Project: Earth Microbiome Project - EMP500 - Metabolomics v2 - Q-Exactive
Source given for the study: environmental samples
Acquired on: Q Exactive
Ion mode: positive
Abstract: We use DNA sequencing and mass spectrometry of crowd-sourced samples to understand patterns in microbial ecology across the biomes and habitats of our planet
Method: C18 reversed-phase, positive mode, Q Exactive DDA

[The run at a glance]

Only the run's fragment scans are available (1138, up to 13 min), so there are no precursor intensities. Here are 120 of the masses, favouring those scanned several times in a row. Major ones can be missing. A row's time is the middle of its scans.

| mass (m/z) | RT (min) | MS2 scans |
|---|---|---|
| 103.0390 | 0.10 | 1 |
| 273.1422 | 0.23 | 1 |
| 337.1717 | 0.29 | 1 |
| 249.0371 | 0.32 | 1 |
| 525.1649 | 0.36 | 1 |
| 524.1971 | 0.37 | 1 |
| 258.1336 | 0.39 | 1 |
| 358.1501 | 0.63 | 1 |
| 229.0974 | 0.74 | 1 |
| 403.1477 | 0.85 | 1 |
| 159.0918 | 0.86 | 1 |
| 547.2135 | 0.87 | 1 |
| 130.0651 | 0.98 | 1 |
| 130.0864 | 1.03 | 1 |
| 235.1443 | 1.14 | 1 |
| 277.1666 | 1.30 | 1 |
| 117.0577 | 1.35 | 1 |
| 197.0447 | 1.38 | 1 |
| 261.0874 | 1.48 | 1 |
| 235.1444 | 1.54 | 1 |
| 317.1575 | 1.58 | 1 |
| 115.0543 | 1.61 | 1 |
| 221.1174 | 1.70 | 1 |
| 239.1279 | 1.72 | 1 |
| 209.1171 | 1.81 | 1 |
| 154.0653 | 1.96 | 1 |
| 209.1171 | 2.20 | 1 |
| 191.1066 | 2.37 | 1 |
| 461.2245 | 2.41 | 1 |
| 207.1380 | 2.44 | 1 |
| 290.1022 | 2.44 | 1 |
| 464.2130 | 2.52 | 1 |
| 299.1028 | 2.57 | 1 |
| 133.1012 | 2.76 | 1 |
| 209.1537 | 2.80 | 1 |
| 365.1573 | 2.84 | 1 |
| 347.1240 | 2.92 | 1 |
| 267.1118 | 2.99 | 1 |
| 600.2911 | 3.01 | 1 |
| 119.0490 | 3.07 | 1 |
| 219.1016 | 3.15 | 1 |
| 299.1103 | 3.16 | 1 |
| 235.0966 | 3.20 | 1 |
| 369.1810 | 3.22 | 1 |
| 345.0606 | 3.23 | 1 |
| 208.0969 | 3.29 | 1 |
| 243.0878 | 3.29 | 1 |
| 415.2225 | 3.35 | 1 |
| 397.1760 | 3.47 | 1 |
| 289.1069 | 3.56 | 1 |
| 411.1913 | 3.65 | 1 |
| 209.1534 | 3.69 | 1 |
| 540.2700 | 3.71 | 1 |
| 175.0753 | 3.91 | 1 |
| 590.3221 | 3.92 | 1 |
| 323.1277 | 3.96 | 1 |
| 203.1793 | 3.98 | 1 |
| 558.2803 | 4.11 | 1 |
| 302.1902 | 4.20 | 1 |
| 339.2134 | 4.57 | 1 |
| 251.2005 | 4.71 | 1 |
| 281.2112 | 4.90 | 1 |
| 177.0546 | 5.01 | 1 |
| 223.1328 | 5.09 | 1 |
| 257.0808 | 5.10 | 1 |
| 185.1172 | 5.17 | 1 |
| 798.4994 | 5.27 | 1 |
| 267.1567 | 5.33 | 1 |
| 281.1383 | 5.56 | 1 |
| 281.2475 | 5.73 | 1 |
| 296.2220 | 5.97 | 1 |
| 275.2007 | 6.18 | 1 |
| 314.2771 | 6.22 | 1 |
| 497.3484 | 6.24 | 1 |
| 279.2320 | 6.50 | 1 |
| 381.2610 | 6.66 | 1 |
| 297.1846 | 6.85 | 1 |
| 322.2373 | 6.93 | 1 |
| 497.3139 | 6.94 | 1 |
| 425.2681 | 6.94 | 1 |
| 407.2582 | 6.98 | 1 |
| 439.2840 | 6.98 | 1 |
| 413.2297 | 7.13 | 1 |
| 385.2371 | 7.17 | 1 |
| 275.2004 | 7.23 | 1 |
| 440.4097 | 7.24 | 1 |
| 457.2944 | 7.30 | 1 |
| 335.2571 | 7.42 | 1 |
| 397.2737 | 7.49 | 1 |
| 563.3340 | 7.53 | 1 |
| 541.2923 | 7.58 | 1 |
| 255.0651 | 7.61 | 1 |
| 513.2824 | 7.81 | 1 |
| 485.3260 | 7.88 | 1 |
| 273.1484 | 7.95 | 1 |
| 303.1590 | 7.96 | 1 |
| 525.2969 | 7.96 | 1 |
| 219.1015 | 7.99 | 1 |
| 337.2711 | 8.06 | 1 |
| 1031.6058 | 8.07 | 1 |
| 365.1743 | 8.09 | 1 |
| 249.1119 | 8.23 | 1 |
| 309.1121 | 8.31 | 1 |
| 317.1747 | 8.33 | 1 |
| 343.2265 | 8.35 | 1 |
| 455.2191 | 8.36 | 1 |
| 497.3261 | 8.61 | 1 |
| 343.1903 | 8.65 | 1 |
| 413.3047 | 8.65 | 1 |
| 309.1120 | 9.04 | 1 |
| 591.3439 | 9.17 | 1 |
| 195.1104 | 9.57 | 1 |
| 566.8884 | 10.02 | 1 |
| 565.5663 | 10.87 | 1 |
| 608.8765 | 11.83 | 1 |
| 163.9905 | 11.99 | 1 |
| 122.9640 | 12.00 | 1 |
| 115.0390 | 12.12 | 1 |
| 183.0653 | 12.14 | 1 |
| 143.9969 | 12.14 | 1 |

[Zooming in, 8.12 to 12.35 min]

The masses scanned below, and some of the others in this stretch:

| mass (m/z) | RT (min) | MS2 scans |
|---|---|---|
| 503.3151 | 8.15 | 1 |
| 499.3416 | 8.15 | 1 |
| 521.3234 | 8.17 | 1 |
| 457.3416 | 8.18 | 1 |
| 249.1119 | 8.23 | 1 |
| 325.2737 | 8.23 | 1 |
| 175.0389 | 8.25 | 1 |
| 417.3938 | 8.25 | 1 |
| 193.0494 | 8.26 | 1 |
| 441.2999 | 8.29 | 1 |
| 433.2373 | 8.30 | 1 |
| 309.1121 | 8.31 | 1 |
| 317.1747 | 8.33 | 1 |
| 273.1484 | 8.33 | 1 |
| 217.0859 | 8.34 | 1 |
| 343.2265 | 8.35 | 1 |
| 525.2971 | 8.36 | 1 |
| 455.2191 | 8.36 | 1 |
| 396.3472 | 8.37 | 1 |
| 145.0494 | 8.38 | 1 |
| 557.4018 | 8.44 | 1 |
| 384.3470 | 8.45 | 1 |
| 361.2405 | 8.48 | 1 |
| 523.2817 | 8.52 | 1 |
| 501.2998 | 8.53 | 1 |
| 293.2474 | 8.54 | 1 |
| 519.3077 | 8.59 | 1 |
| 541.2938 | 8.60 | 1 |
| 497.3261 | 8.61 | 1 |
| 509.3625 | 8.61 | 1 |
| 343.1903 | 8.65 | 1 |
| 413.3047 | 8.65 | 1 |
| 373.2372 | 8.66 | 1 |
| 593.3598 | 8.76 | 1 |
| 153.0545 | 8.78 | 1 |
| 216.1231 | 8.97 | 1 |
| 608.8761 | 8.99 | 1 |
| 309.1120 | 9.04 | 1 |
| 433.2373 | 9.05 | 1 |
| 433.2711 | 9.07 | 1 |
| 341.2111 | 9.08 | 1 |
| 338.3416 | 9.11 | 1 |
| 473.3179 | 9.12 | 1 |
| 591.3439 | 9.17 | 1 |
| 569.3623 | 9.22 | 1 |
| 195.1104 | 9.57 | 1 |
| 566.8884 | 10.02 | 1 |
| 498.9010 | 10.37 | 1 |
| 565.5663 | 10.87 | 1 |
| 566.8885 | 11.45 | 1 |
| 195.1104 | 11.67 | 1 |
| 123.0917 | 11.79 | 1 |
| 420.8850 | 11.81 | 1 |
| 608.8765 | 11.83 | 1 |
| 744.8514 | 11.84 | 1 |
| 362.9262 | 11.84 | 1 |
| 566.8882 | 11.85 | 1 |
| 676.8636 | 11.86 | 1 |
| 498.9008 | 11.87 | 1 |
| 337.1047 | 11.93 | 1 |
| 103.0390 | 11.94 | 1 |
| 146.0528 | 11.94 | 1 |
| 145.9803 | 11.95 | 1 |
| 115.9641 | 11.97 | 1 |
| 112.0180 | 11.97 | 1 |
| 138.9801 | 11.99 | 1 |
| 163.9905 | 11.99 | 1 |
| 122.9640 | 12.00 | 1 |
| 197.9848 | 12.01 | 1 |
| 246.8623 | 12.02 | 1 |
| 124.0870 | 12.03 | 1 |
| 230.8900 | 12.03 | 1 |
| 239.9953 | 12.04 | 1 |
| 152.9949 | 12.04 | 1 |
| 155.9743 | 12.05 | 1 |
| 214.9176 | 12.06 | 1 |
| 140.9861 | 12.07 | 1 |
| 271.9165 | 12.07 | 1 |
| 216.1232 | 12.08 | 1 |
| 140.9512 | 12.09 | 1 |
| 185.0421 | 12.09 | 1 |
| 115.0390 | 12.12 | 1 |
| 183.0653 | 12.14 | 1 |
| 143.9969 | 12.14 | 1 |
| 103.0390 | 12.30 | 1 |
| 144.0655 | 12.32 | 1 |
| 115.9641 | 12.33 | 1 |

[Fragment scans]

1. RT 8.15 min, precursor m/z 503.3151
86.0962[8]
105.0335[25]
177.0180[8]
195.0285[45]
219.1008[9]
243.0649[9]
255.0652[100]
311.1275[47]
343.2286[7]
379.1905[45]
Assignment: Best ion formula, uncertain: C33H43O4+. Confidence 0.83.
Peak assignments:
m/z 105.0335 C7H5O+
m/z 177.0180 C9H5O4+
m/z 219.1008 C13H15O3+
m/z 243.0649 C14H11O4+
m/z 255.0652 C15H11O4+
m/z 311.1275 C19H19O4+
m/z 379.1905 C24H27O4+

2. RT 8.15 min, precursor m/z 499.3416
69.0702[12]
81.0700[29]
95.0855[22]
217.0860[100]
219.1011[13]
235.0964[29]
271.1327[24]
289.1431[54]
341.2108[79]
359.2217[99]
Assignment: The ion is C31H47O5+. Confidence 0.96.
Peak assignments:
m/z 69.0702 C5H9+
m/z 81.0700 C6H9+
m/z 95.0855 C7H11+
m/z 217.0860 C13H13O3+
m/z 219.1011 C13H15O3+
m/z 235.0964 C13H15O4+
m/z 271.1327 C17H19O3+
m/z 289.1431 C17H21O4+
m/z 341.2108 C22H29O3+
m/z 359.2217 C22H31O4+

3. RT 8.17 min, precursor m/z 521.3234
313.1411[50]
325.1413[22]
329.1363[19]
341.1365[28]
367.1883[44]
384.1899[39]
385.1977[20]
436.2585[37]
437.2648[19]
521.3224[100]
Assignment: [M+Na]+ of C31H46O5; a weak lead is CCC(C)C(=O)C12C(=O)C(CC=C(C)C)=C3OC(C(C)(C)O)CC3(CC(CC=C(C)C)C1(C)C)C2=O or something close to it. This ion alone may not settle the call. Confidence 0.51.
Peak assignments:
m/z 313.1411 C17H22NaO4+
m/z 325.1413 C18H22NaO4+
m/z 329.1363 C17H22NaO5+
m/z 341.1365 C18H22NaO5+
m/z 367.1883 C21H28NaO4+
m/z 384.1899 C21H29NaO5+•
m/z 385.1977 C21H30NaO5+
m/z 436.2585 C26H37NaO4+•
m/z 437.2648 C26H38NaO4+ (loss of C5H8O)
m/z 521.3224 C31H46NaO5+ (precursor)

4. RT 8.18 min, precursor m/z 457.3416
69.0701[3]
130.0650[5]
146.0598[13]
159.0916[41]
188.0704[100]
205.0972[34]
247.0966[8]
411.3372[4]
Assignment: C28H44N2O3, [M+H]+, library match (level 2). SMILES CCCCCCCCCCCCCCCCC(=O)NC(Cc1c[nH]c2ccccc12)C(=O)O Branching and double-bond position are not determined by this spectrum.
Peak assignments:
m/z 130.0650 C9H8N+
m/z 146.0598 C9H8NO+
m/z 159.0916 C10H11N2+
m/z 188.0704 C11H10NO2+
m/z 205.0972 C11H13N2O2+
m/z 411.3372 C27H43N2O+ (loss of CH2O2)

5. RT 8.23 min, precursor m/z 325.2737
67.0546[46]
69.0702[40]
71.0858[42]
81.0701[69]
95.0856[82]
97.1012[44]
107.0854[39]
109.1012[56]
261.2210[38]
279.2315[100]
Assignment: Losses from the precursor: C2H6O to 279.2315. Small ions: 109.1012 C8H13+, 107.0854 C8H11+, 97.1012 C7H13+, 95.0856 C7H11+, 81.0701 C6H9+, 71.0858 C5H11+, 69.0702 C5H9+, 67.0546 C5H7+.

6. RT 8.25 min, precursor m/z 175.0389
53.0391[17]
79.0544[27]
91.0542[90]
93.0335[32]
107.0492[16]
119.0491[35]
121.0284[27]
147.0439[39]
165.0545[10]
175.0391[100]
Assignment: The ion is C10H7O3+. Confidence 0.99.
Peak assignments:
m/z 91.0542 C7H7+ (loss of C3O3)
m/z 93.0335 C6H5O+ (loss of C4H2O2)
m/z 119.0491 C8H7O+ (loss of C2O2)
m/z 121.0284 C7H5O2+ (loss of C3H2O)
m/z 147.0439 C9H7O2+ (loss of CO)
m/z 175.0391 C10H7O3+ (precursor)

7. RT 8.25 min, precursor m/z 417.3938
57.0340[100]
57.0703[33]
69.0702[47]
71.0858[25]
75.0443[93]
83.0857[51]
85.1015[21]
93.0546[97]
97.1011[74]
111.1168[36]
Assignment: Likely formula C25H52O4 ([M+H]+, ion C25H53O4+). Confidence 0.97.
Peak assignments:
m/z 57.0340 C3H5O+
m/z 57.0703 C4H9+
m/z 69.0702 C5H9+
m/z 71.0858 C5H11+
m/z 75.0443 C3H7O2+
m/z 83.0857 C6H11+
m/z 85.1015 C6H13+
m/z 93.0546 C3H9O3+
m/z 97.1011 C7H13+
m/z 111.1168 C8H15+
Ranked candidates for C25H52O4 [M+H]+:
3-[(2R)-2-hydroxydocosoxy]propane-1,2-diol, CCCCCCCCCCCCCCCCCCCCC(O)COCC(O)CO 0.20
other 0.80

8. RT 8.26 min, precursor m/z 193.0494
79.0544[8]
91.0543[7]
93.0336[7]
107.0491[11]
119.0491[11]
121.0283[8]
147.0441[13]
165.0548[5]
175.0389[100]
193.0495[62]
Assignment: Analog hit: Tropic acid | O=C(O)C(CO)c1ccccc1 | [M+H-H2O]+ | delta +43.9898 | +CO2. That gives C10H9O4+. Treat the relationship as a lead only.
Peak assignments:
m/z 79.0544 C6H7+
m/z 91.0543 C7H7+
m/z 107.0491 C7H7O+ (loss of C3H2O3)
m/z 121.0283 C7H5O2+ (loss of C3H4O2)
m/z 147.0441 C9H7O2+ (loss of CH2O2)
m/z 165.0548 C9H9O3+ (loss of CO)
m/z 175.0389 C10H7O3+ (loss of H2O)
m/z 193.0495 C10H9O4+ (precursor)

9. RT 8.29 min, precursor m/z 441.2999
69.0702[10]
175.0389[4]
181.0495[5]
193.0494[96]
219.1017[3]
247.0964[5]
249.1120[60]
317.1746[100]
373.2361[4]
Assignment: The ion is C28H41O4+. Confidence 0.95.
Peak assignments:
m/z 69.0702 C5H9+
m/z 175.0389 C10H7O3+
m/z 181.0495 C9H9O4+
m/z 193.0494 C10H9O4+
m/z 247.0964 C14H15O4+
m/z 249.1120 C14H17O4+
m/z 317.1746 C19H25O4+

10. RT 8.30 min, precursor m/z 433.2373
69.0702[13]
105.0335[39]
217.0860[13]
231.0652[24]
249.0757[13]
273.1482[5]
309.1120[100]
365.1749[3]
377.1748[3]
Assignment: Likely formula C28H32O4 ([M+H]+, ion C28H33O4+). Confidence 0.88.
Peak assignments:
m/z 69.0702 C5H9+
m/z 105.0335 C7H5O+
m/z 217.0860 C13H13O3+
m/z 231.0652 C13H11O4+
m/z 273.1482 C17H21O3+
m/z 309.1120 C19H17O4+
Ranked candidates for C28H32O4 [M+H]+:
C=C(C)C(CC=C(C)C)Cc1c(O)c2c(c(C(=O)c3ccccc3)c1O)OC(C)(C)C=C2 (in silico) 0.04
CC(C)=CCCC(C)=CCc1c(O)c2c(c(C(=O)c3ccccc3)c1O)OC(C)(C)C=C2 (in silico) 0.04
CC(C)=CCCC(C)=CCc1c(O)c(C(=O)c2ccccc2)c(O)c2c1OC(C)(C)C=C2 (in silico) 0.03
other 0.89

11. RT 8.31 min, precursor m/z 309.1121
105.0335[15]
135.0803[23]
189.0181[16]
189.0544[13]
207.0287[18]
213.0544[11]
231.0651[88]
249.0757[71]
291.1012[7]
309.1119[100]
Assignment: Likely formula C19H16O4 ([M+H]+, ion C19H17O4+). Confidence 0.99.
Peak assignments:
m/z 105.0335 C7H5O+
m/z 135.0803 C9H11O+
m/z 189.0544 C11H9O3+
m/z 213.0544 C13H9O3+ (loss of C6H8O)
m/z 231.0651 C13H11O4+ (loss of C6H6)
m/z 291.1012 C19H15O3+ (loss of H2O)
m/z 309.1119 C19H17O4+ (precursor)

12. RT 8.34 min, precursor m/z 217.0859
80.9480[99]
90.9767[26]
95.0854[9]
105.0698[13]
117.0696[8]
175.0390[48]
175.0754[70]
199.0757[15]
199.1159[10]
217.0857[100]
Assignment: The ion is C13H13O3+. A better scan would help confirm this. Confidence 0.97.
Peak assignments:
m/z 105.0698 C8H9+
m/z 117.0696 C9H9+
m/z 175.0390 C10H7O3+ (loss of C3H6)
m/z 175.0754 C11H11O2+ (loss of C2H2O)
m/z 199.0757 C13H11O2+ (loss of H2O)
m/z 217.0857 C13H13O3+ (precursor)
Ranked candidates for C13H12O3 [M+H]+:
CC1(C)C=Cc2c(ccc3c2OCC3=O)O1 (in silico) 0.07
C=C(C)C1Cc2c(ccc3c2OCC3=O)O1 (in silico) 0.03
other 0.90

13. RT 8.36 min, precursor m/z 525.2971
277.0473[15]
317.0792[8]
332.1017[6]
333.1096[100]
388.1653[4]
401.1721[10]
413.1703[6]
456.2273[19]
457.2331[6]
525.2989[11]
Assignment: Likely formula C33H42O4 ([M+Na]+, ion C33H42NaO4+). Confidence 0.85.
Peak assignments:
m/z 277.0473 C15H10NaO4+
m/z 317.0792 C18H14NaO4+
m/z 333.1096 C19H18NaO4+
m/z 401.1721 C24H26NaO4+
m/z 456.2273 C28H33NaO4+•
m/z 525.2989 C33H42NaO4+ (precursor)

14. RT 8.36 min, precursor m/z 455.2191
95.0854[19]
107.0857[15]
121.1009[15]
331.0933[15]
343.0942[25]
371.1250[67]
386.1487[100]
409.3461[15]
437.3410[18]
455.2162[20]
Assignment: Elutes with scan 10, and the two masses fit one molecule, C28H32O4, as [M+H]+ there and [M+Na]+ here. That would make the ion C28H32NaO4+.
Peak assignments:
m/z 95.0854 C7H11+
m/z 107.0857 C8H11+
m/z 121.1009 C9H13+
m/z 331.0933 C19H16NaO4+
m/z 343.0942 C20H16NaO4+
m/z 371.1250 C22H20NaO4+ (loss of C6H12)
m/z 386.1487 C23H23NaO4+•
m/z 455.2162 C28H32NaO4+ (precursor)
Ranked candidates for C28H32O4 [M+Na]+:
CC(C)=CCC1(CC=C(C)C)C(O)=C(C(=O)c2ccccc2)C(=O)C2=C1OC(C)(C)C=C2 0.38
CC(C)=CCOc1cccc2c(=O)c3c(OCC=C(C)C)c(CC=C(C)C)ccc3oc12 0.03
other 0.59

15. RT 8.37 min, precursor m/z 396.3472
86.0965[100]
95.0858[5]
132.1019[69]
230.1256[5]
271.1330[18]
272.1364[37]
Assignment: Likely formula C24H45NO3 ([M+H]+, ion C24H46NO3+). A better scan would help confirm this. Confidence 0.92.
Peak assignments:
m/z 86.0965 C5H12N+
m/z 95.0858 C7H11+
m/z 132.1019 C6H14NO2+

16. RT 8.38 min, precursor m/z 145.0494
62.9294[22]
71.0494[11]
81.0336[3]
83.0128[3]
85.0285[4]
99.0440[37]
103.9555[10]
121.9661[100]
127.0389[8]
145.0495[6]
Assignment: The ion is C6H9O4+. Some main peaks are unassigned, so the spectrum may be mixed.

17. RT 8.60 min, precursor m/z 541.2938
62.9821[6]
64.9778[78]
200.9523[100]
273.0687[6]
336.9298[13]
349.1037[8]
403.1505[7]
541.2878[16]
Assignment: The ion is C33H42NaO5+. A better scan would help confirm this. Some main peaks are unassigned, so the spectrum may be mixed.

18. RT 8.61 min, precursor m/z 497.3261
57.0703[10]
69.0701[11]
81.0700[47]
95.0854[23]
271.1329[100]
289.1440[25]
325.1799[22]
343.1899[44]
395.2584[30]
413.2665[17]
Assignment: Best ion formula, uncertain: C31H45O5+. Confidence 0.77.
Peak assignments:
m/z 57.0703 C4H9+
m/z 69.0701 C5H9+
m/z 81.0700 C6H9+
m/z 95.0854 C7H11+
m/z 271.1329 C17H19O3+
m/z 289.1440 C17H21O4+
m/z 325.1799 C21H25O3+
m/z 343.1899 C21H27O4+
m/z 395.2584 C26H35O3+

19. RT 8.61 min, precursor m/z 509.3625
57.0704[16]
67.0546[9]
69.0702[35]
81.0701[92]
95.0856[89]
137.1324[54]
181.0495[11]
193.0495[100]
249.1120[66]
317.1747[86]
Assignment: Best ion formula, uncertain: C33H49O4+. Confidence 0.78.
Peak assignments:
m/z 57.0704 C4H9+
m/z 67.0546 C5H7+
m/z 69.0702 C5H9+
m/z 81.0701 C6H9+
m/z 95.0856 C7H11+
m/z 137.1324 C10H17+
m/z 181.0495 C9H9O4+
m/z 193.0495 C10H9O4+
m/z 249.1120 C14H17O4+
m/z 317.1747 C19H25O4+

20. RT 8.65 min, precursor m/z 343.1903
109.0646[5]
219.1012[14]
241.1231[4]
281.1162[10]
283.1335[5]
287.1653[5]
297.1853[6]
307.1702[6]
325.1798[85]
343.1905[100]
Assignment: The ion is C21H27O4+. Confidence 0.99.
Peak assignments:
m/z 109.0646 C7H9O+
m/z 219.1012 C13H15O3+
m/z 241.1231 C16H17O2+
m/z 281.1162 C18H17O3+
m/z 283.1335 C18H19O3+ (loss of C3H8O)
m/z 297.1853 C20H25O2+ (loss of CH2O2)
m/z 325.1798 C21H25O3+ (loss of H2O)
m/z 343.1905 C21H27O4+ (precursor)

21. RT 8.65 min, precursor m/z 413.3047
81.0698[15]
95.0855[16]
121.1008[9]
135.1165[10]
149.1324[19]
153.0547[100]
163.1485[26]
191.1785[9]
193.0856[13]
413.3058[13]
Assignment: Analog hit: gamma-Tocotrienol | CC(C)=CCCC(C)=CCCC(C)=CCCC1(C)CCc2cc(O)c(C)c(C)c2O1 | [M+H]+ | delta +1.9793 | +O -CH2. Formula C27H40O3, [M+H]+. The link is tentative.
Peak assignments:
m/z 81.0698 C6H9+
m/z 95.0855 C7H11+
m/z 121.1008 C9H13+
m/z 135.1165 C10H15+
m/z 149.1324 C11H17+
m/z 153.0547 C8H9O3+
m/z 163.1485 C12H19+
m/z 191.1785 C14H23+
m/z 193.0856 C11H13O3+
m/z 413.3058 C27H41O3+ (precursor)

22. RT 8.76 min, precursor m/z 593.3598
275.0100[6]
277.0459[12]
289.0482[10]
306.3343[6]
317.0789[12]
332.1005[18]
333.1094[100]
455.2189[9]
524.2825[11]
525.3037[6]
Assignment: Likely formula C38H50O4 ([M+Na]+, ion C38H50NaO4+). Confidence 0.96.
Peak assignments:
m/z 317.0789 C18H14NaO4+
m/z 333.1094 C19H18NaO4+
m/z 455.2189 C28H32NaO4+
Ranked candidates for C38H50O4 [M+Na]+:
13,14-didehydoxyisogarcinol, CC(C)=CCC1CC23CC(CC=C(C)C)C(C)(C)C(CC=C(C)C)(C(=O)C(C(=O)c4ccccc4)=C2OC1(C)C)C3=O 0.06
CC(C)=CCCC1(C)C(CC=C(C)C)CC2(CC=C(C)C)C(=O)C(CC=C(C)C)=C(O)C1(C(=O)c1ccccc1)C2=O (in silico) 0.06
CC(C)=CCCC1(C)C(CC=C(C)C)CC2(CC=C(C)C)C(=O)C1(CC=C(C)C)C(=O)C(C(=O)c1ccccc1)=C2O 0.06
other 0.82

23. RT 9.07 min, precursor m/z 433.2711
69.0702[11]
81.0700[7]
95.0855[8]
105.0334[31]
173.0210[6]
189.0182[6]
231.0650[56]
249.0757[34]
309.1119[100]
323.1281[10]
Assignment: Small ions: 95.0855 C7H11+, 81.0700 C6H9+, 69.0702 C5H9+.

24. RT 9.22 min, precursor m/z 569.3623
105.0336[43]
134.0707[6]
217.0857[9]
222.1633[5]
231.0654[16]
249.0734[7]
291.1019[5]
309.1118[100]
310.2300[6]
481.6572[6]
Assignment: The ion is C38H49O4+. Confidence 0.99.
Peak assignments:
m/z 105.0336 C7H5O+
m/z 217.0857 C13H13O3+
m/z 231.0654 C13H11O4+
m/z 291.1019 C19H15O3+
m/z 309.1118 C19H17O4+

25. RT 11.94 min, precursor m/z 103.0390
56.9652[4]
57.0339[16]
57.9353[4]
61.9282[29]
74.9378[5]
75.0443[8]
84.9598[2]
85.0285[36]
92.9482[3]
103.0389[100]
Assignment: Likely formula C4H6O3 ([M+H]+, ion C4H7O3+). Confidence 0.90.
Peak assignments:
m/z 57.0339 C3H5O+ (loss of CH2O2)
m/z 75.0443 C3H7O2+ (loss of CO)
m/z 85.0285 C4H5O2+ (loss of H2O)
m/z 103.0389 C4H7O3+ (precursor)

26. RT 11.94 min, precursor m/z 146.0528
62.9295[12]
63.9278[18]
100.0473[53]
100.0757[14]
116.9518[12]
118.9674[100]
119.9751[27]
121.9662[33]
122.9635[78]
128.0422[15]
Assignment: The ion is C6H9O4+. The selected precursor is its M+1 isotope peak.

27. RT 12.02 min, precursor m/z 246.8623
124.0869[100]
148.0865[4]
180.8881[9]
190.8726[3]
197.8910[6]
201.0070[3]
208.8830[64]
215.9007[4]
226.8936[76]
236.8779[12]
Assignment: Likely inorganic or metal-containing ion. Confidence 0.80.

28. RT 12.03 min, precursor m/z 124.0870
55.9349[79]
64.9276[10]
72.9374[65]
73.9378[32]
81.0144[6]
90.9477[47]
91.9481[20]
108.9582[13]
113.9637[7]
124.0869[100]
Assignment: Likely inorganic or metal-containing ion. Confidence 0.80.

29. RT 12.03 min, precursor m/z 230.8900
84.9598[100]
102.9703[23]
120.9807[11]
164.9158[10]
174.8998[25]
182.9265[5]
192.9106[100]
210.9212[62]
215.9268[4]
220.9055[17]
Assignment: Likely inorganic or metal-containing ion. Confidence 0.80.

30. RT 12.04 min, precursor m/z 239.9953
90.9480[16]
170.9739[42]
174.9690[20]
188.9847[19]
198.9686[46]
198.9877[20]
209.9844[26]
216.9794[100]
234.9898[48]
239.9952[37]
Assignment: Likely inorganic or metal-containing ion. Confidence 0.80.

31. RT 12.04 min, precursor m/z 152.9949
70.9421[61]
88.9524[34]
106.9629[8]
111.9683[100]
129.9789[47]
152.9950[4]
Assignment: Likely inorganic or metal-containing ion. Confidence 0.80.

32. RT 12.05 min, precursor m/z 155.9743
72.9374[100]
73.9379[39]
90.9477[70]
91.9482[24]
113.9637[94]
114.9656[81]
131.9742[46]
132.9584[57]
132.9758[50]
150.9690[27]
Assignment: Likely inorganic or metal-containing ion. Confidence 0.80.

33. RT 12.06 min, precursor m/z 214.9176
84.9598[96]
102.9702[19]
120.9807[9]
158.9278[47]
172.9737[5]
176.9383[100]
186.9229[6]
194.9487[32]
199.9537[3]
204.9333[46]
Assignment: Likely inorganic or metal-containing ion. Confidence 0.80.

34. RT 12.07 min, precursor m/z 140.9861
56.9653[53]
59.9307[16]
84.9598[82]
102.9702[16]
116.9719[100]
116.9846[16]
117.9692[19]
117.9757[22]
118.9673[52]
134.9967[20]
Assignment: Likely inorganic or metal-containing ion. Confidence 0.80.

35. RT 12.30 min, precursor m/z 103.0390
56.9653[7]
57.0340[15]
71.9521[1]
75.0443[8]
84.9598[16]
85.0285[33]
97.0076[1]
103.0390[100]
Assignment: Likely formula C4H6O3 ([M+H]+, ion C4H7O3+). Confidence 0.98.
Peak assignments:
m/z 57.0340 C3H5O+ (loss of CH2O2)
m/z 75.0443 C3H7O2+ (loss of CO)
m/z 85.0285 C4H5O2+ (loss of H2O)
m/z 103.0390 C4H7O3+ (precursor)
Ranked candidates for C4H6O3 [M+H]+:
Acetoacetic acid, CC(=O)CC(=O)O 0.08
O=C1CC(O)CO1 0.06
3,4-dihydroxybut-3-en-2-one, CC(=O)C(O)=CO 0.05
other 0.81

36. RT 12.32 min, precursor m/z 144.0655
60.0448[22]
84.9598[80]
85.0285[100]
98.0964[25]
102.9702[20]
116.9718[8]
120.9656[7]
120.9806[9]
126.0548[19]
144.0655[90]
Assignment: The ion is C6H10NO3+. Confidence 0.98.
Peak assignments:
m/z 60.0448 C2H6NO+ (loss of C4H4O2)
m/z 85.0285 C4H5O2+ (loss of C2H5NO)
m/z 126.0548 C6H8NO2+ (loss of H2O)
m/z 144.0655 C6H10NO3+ (precursor)

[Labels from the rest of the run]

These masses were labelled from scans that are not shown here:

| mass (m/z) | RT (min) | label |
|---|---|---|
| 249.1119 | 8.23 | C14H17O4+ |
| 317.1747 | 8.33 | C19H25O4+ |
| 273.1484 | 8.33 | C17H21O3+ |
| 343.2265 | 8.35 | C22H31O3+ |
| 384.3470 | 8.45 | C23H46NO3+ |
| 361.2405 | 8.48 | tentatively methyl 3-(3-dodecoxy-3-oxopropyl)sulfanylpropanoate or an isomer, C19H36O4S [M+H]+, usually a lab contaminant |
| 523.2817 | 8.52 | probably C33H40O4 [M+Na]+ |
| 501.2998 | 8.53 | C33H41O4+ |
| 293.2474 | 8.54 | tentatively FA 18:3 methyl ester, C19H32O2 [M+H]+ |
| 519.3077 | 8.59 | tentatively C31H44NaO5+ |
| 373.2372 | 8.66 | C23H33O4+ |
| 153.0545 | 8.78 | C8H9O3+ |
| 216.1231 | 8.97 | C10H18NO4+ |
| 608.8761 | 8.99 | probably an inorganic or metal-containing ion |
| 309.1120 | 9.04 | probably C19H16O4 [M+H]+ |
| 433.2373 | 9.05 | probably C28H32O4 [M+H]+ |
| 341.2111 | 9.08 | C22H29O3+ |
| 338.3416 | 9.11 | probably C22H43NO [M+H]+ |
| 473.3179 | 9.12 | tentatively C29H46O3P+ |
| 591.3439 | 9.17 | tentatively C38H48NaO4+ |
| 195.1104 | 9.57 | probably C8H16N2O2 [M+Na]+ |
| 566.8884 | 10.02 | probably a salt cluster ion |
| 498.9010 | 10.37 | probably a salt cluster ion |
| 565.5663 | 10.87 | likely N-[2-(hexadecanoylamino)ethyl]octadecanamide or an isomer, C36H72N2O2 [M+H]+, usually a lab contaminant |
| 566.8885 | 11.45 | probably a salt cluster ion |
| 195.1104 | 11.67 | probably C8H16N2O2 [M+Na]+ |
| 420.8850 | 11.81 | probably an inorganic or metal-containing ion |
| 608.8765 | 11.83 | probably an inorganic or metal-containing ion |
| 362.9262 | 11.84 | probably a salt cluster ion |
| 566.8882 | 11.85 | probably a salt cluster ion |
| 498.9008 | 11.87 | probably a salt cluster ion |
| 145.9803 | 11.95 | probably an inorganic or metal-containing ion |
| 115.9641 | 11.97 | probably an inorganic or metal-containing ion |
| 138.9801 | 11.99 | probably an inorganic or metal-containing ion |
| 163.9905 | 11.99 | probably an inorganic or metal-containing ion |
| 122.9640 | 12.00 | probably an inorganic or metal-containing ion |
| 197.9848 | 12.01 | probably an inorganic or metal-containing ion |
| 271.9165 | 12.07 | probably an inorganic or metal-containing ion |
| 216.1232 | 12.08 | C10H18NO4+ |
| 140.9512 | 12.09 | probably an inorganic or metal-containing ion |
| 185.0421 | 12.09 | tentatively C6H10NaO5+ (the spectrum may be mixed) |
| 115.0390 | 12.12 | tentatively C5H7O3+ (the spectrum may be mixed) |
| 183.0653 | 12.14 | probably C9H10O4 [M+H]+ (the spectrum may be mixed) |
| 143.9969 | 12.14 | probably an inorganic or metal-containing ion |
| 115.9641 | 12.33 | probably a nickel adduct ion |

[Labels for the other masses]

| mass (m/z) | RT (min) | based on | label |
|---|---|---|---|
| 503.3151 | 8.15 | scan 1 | tentatively C33H43O4+ |
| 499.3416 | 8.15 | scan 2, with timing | probably [M+H]+ of the molecule that gives 521.3234 (C31H46O5) |
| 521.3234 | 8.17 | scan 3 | tentatively CCC(C)C(=O)C12C(=O)C(CC=C(C)C)=C3OC(C(C)(C)O)CC3(CC(CC=C(C)C)C1(C)C)C2=O or an isomer, C31H46O5 [M+Na]+ |
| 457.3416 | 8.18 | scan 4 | putatively CCCCCCCCCCCCCCCCC(=O)NC(Cc1c[nH]c2ccccc12)C(=O)O or an isomer, C28H44N2O3 [M+H]+ |
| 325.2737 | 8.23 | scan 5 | unknown |
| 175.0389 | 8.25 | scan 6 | C10H7O3+ |
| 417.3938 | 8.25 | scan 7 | probably C25H52O4 [M+H]+ |
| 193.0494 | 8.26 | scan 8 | C10H9O4+ |
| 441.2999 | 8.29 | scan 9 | C28H41O4+ |
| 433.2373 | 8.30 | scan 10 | probably C28H32O4 [M+H]+ |
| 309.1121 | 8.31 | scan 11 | probably C19H16O4 [M+H]+ |
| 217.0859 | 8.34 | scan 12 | probably C13H13O3+ |
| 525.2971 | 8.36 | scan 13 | probably C33H42O4 [M+Na]+ |
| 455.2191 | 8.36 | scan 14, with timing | probably [M+Na]+ of the molecule that gives 433.2373 (C28H32O4) |
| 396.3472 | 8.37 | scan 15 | probably C24H45NO3 [M+H]+ |
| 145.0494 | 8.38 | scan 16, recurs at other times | probably C6H9O4+ (the spectrum may be mixed) (perhaps background, or a peak's tail) |
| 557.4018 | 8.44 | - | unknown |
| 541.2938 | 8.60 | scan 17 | probably C33H42NaO5+ (the spectrum may be mixed) |
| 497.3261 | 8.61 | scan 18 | tentatively C31H45O5+ |
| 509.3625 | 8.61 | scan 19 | tentatively C33H49O4+ |
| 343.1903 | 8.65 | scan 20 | C21H27O4+ |
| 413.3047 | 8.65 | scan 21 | probably C27H40O3 [M+H]+ |
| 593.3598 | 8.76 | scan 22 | probably C38H50O4 [M+Na]+ |
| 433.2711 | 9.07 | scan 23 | unknown |
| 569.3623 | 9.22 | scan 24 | C38H49O4+ |
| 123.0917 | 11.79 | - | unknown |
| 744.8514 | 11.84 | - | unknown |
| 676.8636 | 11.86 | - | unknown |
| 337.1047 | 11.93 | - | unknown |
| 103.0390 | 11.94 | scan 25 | probably C4H6O3 [M+H]+ |
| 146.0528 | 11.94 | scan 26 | perhaps an isotope peak of C6H9O4+ |
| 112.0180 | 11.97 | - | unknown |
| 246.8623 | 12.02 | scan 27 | probably an inorganic or metal-containing ion |
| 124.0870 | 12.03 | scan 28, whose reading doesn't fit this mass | unknown |
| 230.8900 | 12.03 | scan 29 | probably an inorganic or metal-containing ion |
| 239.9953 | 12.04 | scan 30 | probably an inorganic or metal-containing ion |
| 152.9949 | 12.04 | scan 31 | probably an inorganic or metal-containing ion |
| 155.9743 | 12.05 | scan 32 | probably an inorganic or metal-containing ion |
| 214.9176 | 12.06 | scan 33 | probably an inorganic or metal-containing ion |
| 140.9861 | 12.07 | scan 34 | probably an inorganic or metal-containing ion |
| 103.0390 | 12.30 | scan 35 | probably C4H6O3 [M+H]+ |
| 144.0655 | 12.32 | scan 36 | C6H10NO3+ |

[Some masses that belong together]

- At 8.17 min, 2 masses probably come from one molecule, tentatively CCC(C)C(=O)C12C(=O)C(CC=C(C)C)=C3OC(C(C)(C)O)CC3(CC(CC=C(C)C)C1(C)C)C2=O or an isomer (C31H46O5): 521.3234 [M+Na]+ and 499.3416 [M+H]+.
- At 8.30 min, 2 masses probably come from one molecule, C28H32O4: 433.2373 [M+H]+ and 455.2191 [M+Na]+.